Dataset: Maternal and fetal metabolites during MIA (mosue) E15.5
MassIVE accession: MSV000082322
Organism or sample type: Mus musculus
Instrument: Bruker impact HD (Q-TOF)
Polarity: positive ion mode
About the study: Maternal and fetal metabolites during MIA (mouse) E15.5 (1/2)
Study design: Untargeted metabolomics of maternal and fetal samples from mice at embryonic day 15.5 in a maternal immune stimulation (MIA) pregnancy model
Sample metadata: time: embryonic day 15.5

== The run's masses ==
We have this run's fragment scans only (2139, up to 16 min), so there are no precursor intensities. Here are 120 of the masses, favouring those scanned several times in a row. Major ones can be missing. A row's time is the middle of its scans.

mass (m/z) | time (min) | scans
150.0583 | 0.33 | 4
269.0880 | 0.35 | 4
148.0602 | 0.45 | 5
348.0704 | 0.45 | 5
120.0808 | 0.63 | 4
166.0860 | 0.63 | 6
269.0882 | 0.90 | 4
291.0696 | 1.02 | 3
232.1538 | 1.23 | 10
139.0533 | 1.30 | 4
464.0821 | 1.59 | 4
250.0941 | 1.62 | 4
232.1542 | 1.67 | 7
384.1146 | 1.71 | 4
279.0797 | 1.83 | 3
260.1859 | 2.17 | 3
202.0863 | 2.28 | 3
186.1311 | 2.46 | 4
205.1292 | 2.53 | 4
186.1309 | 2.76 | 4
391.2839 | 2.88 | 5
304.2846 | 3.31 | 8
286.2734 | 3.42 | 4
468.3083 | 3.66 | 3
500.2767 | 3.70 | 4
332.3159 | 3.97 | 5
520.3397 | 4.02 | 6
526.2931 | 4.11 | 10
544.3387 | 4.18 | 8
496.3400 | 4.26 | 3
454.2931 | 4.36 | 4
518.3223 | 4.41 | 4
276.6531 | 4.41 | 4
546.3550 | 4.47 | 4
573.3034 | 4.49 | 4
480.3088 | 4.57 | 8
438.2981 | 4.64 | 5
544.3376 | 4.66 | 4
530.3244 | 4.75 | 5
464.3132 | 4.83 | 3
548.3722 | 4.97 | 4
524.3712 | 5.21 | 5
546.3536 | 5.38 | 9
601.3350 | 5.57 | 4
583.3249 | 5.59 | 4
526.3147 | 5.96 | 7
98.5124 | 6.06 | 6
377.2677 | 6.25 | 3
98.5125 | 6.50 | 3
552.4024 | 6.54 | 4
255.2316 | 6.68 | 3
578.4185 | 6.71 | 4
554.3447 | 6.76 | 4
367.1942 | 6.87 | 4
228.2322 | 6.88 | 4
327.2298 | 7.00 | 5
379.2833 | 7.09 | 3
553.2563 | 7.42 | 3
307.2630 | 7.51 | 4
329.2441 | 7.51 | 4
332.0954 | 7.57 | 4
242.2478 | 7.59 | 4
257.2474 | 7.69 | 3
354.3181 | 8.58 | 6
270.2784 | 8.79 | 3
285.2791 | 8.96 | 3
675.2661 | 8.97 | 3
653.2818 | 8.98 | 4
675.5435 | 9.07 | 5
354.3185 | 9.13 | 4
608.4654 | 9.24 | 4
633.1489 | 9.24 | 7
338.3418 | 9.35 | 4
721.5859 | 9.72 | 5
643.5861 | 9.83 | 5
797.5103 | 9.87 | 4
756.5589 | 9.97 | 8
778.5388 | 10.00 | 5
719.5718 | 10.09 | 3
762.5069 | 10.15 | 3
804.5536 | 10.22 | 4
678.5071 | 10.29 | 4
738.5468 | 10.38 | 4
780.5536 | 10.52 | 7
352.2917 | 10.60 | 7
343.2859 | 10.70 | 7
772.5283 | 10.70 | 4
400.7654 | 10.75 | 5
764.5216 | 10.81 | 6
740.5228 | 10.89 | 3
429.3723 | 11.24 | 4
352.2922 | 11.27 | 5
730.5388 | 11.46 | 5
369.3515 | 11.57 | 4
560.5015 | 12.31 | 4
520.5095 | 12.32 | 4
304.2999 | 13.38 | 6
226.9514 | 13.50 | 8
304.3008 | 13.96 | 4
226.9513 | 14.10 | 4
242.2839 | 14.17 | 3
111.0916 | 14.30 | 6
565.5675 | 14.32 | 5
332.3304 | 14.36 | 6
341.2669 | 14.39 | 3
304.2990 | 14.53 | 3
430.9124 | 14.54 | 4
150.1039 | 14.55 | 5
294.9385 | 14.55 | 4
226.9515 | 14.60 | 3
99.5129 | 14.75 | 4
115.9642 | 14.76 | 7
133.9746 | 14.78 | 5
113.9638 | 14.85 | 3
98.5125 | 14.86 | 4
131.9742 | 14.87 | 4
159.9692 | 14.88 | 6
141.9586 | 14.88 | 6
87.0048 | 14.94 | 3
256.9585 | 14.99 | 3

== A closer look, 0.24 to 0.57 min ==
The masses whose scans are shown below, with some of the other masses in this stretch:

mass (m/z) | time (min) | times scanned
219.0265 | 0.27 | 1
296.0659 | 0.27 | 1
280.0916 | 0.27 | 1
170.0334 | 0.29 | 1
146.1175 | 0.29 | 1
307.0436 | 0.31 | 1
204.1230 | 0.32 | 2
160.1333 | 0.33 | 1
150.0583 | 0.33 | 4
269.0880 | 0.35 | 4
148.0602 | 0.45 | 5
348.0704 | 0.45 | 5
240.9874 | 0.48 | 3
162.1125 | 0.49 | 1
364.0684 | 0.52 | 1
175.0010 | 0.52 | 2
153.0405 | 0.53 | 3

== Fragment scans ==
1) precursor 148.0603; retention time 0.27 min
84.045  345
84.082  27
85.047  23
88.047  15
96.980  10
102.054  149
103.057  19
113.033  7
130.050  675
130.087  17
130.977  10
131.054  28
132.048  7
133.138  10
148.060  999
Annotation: [M+H]+ of C5H9NO4: glutamic acid, NC(CCC(=O)O)C(=O)O. Estimated probability 0.91. Class: Carboxylic acids and derivatives.
Peak assignments: 84.045: C4H6NO+ loss of CH2O2 + H2O; 102.054: C4H8NO2+ loss of CH2O2; 130.050: C5H8NO3+ loss of H2O; 148.060: precursor
Ranked candidates for C5H9NO4 [M+H]+: glutamic acid, NC(CCC(=O)O)C(=O)O 0.91; other 0.09

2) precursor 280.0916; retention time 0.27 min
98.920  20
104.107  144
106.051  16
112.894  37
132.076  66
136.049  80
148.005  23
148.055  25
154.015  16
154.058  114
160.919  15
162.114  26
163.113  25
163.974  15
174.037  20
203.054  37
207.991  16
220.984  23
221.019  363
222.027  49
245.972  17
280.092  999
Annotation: Likely Glycero-3-phosphocholine, C[N+](C)(C)CCOP(=O)([O-])OCC(O)CO (C8H20NO6P, [M+Na]+). Estimated probability 0.78.
Peak assignments: 104.107: C5H14NO+ choline; 221.019: C5H11NaO6P+ from *CCOP(=O)([O-])OCC(O)CO; 280.092: precursor
Ranked candidates for C8H20NO6P [M+Na]+: Glycero-3-phosphocholine, C[N+](C)(C)CCOP(=O)([O-])OCC(O)CO 0.78; beta-glycerylphosphocholine, C[N+](C)(C)CCOP(=O)([O-])OC(CO)CO 0.12; other 0.10

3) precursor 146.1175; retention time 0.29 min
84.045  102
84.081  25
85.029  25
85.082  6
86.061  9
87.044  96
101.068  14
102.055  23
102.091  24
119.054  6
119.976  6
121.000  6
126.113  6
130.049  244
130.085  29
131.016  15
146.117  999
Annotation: The ion is C7H16NO2+. This scan alone may not settle the call.

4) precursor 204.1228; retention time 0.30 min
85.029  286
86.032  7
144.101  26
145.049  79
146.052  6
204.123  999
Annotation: The ion is C9H18NO4+. Estimated probability 1.00. Class: Carboxylic acids and derivatives.
Peak assignments: 85.029: C4H5O2+ loss of C5H13NO2; 144.101: C7H14NO2+ loss of C2H4O2; 145.049: C6H9O4+ loss of C3H9N; 204.123: precursor

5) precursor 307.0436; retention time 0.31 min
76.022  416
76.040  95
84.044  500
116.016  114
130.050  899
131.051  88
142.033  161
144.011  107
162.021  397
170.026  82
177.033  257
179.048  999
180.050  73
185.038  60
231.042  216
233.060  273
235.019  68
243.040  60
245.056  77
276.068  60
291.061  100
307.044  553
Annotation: The ion is C10H12KN4O5+. Another ion of the same compound would help confirm this.

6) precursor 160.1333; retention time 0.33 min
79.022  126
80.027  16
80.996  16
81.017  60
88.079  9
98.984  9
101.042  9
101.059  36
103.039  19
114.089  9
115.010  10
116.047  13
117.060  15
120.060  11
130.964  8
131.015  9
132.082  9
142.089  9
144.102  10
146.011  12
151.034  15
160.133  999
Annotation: Tentative composition C8H18NO2+.

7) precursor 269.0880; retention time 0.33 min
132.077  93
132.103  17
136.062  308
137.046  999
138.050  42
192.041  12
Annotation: [M+H]+ of C10H12N4O5: Inosine, O=c1nc[nH]c2c1ncn2C1OC(CO)C(O)C1O. Estimated probability 0.91. Class: Purine nucleosides.
Peak assignments: 132.077: C4H10N3O2+ loss of C6H3NO3; 136.062: C7H8N2O+•
Ranked candidates for C10H12N4O5 [M+H]+: Inosine, O=c1nc[nH]c2c1ncn2C1OC(CO)C(O)C1O 0.91; other 0.09

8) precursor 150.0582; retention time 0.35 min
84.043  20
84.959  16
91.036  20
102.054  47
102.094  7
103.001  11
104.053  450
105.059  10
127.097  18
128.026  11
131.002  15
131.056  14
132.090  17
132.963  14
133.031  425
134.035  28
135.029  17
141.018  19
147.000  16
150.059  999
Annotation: Likely Methionine, CSCCC(N)C(=O)O (C5H11NO2S, [M+H]+). This scan alone may not settle the call. Estimated probability 0.85.
Peak assignments: 84.043: C4H6NO+; 102.054: C4H8NO2+ loss of CH4S; 104.053: C4H10NS+ loss of CH2O2; 133.031: C5H9O2S+ loss of NH3; 150.059: precursor
Ranked candidates for C5H11NO2S [M+H]+: Methionine, CSCCC(N)C(=O)O 0.85; other 0.15

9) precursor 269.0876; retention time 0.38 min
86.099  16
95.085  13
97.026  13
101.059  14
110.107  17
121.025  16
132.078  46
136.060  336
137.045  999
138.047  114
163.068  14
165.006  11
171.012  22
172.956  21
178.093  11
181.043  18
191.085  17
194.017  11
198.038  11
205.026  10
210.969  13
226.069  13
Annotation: Likely Inosine, O=c1nc[nH]c2c1ncn2C1OC(CO)C(O)C1O (C10H12N4O5, [M+H]+). Estimated probability 0.89. Class: Purine nucleosides.
Peak assignments: 136.060: C4H10NO4+ loss of C6H3N3O; 137.045: C5H5N4O+ from *n1cnc2c(=O)nc[nH]c21
Ranked candidates for C10H12N4O5 [M+H]+: Inosine, O=c1nc[nH]c2c1ncn2C1OC(CO)C(O)C1O 0.89; other 0.11

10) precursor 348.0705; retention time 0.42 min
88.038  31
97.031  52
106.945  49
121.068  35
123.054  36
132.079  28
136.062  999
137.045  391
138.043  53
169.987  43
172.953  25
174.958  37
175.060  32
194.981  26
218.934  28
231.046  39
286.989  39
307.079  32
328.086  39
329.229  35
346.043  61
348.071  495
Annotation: Likely formula C10H14N5O7P ([M+H]+, ion C10H15N5O7P+). Estimated probability 0.90.
Peak assignments: 137.045: C5H5N4O+; 348.071: precursor
Ranked candidates for C10H14N5O7P [M+H]+: 2'-Adenylic acid, Nc1ncnc2c1ncn2C1OC(CO)C(O)C1OP(=O)(O)O 0.23; adenosine 5'-monophosphate, Nc1ncnc2c1ncn2C1OC(COP(=O)(O)O)C(O)C1O 0.13; N=c1ncn(C2OC(COP(=O)(O)O)C(O)C2O)c2nc[nH]c12 0.08; 3'-AMP, Nc1ncnc2c1ncn2C1OC(CO)C(OP(=O)(O)O)C1O 0.07; Alpha-adenosine monophosphate, Nc1ncnc2ncn(C3OC(COP(=O)(O)O)C(O)C3O)c12 0.05; other 0.44

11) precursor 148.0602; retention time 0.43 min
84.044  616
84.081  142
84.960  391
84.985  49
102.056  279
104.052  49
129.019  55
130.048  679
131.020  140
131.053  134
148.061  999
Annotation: Likely formula C5H9NO4 ([M+H]+, ion C5H10NO4+). Estimated probability 0.87.
Peak assignments: 84.044: C4H6NO+ loss of CH2O2 + H2O; 102.056: C4H8NO2+ loss of CH2O2; 130.048: C5H8NO3+ loss of H2O; 148.061: precursor
Ranked candidates for C5H9NO4 [M+H]+: glutamic acid, NC(CCC(=O)O)C(=O)O 0.28; 4-Hydroxyglutamate semialdehyde, NC(CC(O)C=O)C(=O)O 0.05; other 0.67

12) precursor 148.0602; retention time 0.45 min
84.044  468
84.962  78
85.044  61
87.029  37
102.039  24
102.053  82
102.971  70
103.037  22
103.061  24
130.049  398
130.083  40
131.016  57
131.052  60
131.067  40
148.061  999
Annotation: Likely formula C5H9NO4 ([M+H]+, ion C5H10NO4+). This scan alone may not settle the call. Estimated probability 0.81.
Peak assignments: 84.044: C4H6NO+ loss of CH2O2 + H2O; 130.049: C5H8NO3+ loss of H2O; 148.061: precursor
Ranked candidates for C5H9NO4 [M+H]+: glutamic acid, NC(CCC(=O)O)C(=O)O 0.22; 4-Hydroxyglutamate semialdehyde, NC(CC(O)C=O)C(=O)O 0.04; other 0.74

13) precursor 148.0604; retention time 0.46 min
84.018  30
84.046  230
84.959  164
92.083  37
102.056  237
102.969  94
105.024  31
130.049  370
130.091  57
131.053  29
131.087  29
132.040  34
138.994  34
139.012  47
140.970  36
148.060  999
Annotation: The ion is C5H10NO4+. This scan alone may not settle the call.

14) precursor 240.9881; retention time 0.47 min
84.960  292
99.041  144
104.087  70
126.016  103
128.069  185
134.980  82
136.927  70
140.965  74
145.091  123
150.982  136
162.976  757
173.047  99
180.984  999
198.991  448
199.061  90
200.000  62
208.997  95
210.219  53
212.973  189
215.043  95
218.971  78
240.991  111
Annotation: Likely inorganic or metal-containing ion. Estimated probability 0.80.

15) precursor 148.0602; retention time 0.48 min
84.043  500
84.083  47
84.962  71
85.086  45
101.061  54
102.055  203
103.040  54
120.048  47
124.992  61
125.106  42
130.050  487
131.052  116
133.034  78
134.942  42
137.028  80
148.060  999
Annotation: The ion is C5H10NO4+. This scan alone may not settle the call.

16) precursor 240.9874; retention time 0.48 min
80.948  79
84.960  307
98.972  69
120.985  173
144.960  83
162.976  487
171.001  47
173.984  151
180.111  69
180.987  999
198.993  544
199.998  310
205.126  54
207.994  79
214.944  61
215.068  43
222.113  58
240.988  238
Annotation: Likely inorganic or metal-containing ion. Estimated probability 0.80.

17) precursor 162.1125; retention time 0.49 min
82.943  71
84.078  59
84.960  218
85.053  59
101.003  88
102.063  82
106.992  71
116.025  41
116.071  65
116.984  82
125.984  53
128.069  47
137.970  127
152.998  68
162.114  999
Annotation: Neutral losses: C2H6O to 116.071. By mass alone: 116.071 C5H10NO2+.

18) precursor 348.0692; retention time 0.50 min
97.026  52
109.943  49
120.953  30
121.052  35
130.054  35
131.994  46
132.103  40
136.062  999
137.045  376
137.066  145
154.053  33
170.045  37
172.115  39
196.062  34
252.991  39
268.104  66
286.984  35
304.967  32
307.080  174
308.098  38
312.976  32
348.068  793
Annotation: [M+H]+ of C10H14N5O7P; a weak lead is adenosine 5'-monophosphate, Nc1ncnc2c1ncn2C1OC(COP(=O)(O)O)C(O)C1O or something close to it. Estimated probability 0.56. Class: Purine nucleotides.
Peak assignments: 268.104: C10H14N5O4+ loss of HPO3; 348.068: precursor
Ranked candidates for C10H14N5O7P [M+H]+: adenosine 5'-monophosphate, Nc1ncnc2c1ncn2C1OC(COP(=O)(O)O)C(O)C1O 0.19; 2'-Adenylic acid, Nc1ncnc2c1ncn2C1OC(CO)C(O)C1OP(=O)(O)O 0.09; N=c1ncn(C2OC(COP(=O)(O)O)C(O)C2O)c2nc[nH]c12 0.03; 3'-AMP, Nc1ncnc2c1ncn2C1OC(CO)C(OP(=O)(O)O)C1O 0.03; other 0.66

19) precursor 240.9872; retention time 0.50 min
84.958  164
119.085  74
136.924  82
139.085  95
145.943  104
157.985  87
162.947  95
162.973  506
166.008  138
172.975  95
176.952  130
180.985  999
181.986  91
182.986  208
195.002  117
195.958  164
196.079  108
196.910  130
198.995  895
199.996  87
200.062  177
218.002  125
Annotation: Likely inorganic or metal-containing ion. This scan alone may not settle the call. Estimated probability 0.78.

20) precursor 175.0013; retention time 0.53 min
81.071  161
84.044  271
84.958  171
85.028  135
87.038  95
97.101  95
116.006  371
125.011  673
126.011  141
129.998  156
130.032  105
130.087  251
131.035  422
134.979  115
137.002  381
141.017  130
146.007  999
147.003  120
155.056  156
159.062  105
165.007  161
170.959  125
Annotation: No annotation.

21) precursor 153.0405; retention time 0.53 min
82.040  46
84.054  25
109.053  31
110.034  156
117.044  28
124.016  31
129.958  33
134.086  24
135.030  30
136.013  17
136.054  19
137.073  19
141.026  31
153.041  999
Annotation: Likely formula C5H4N4O2 ([M+H]+, ion C5H5N4O2+). Estimated probability 0.95.
Peak assignments: 82.040: C3H4N3+ loss of C2HNO2; 110.034: C4H4N3O+ loss of HNCO; 135.030: C5H3N4O+ loss of H2O; 153.041: precursor
Ranked candidates for C5H4N4O2 [M+H]+: Oxypurinol, O=c1nc2[nH][nH]cc-2c(=O)[nH]1 0.19; 3-hydroxy-7H-purin-6-one, O=c1ncn(O)c2nc[nH]c12 0.09; other 0.72

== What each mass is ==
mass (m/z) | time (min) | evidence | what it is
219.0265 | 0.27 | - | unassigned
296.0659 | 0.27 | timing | probably [M+K]+ of the molecule that gives 280.0916 (likely Glycero-3-phosphocholine)
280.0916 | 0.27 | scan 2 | likely Glycero-3-phosphocholine, C8H20NO6P [M+Na]+
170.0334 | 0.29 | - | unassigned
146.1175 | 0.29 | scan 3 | probably C7H16NO2+
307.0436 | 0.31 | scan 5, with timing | probably [M+K]+ of the molecule that gives 269.0880 (Inosine)
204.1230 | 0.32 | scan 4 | C9H18NO4+
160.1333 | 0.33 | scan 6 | tentatively C8H18NO2+
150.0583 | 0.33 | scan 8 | likely Methionine, C5H11NO2S [M+H]+
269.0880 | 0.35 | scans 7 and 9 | Inosine, C10H12N4O5 [M+H]+
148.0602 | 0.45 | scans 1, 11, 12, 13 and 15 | glutamic acid, C5H9NO4 [M+H]+
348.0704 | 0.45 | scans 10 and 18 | tentatively adenosine 5'-monophosphate or an isomer, C10H14N5O7P [M+H]+
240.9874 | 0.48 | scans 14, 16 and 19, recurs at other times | probably an inorganic or metal-containing ion (perhaps background, or a peak's tail)
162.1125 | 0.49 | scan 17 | unassigned
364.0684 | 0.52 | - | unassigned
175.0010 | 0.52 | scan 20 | unassigned
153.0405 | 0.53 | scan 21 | probably C5H4N4O2 [M+H]+

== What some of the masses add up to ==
- At 0.27 min, 2 masses probably come from one molecule, likely Glycero-3-phosphocholine (C8H20NO6P): 280.0916 [M+Na]+ and 296.0659 [M+K]+.
- At 0.35 min, 2 masses probably come from one molecule, Inosine (C10H12N4O5): 269.0880 [M+H]+ and 307.0436 [M+K]+.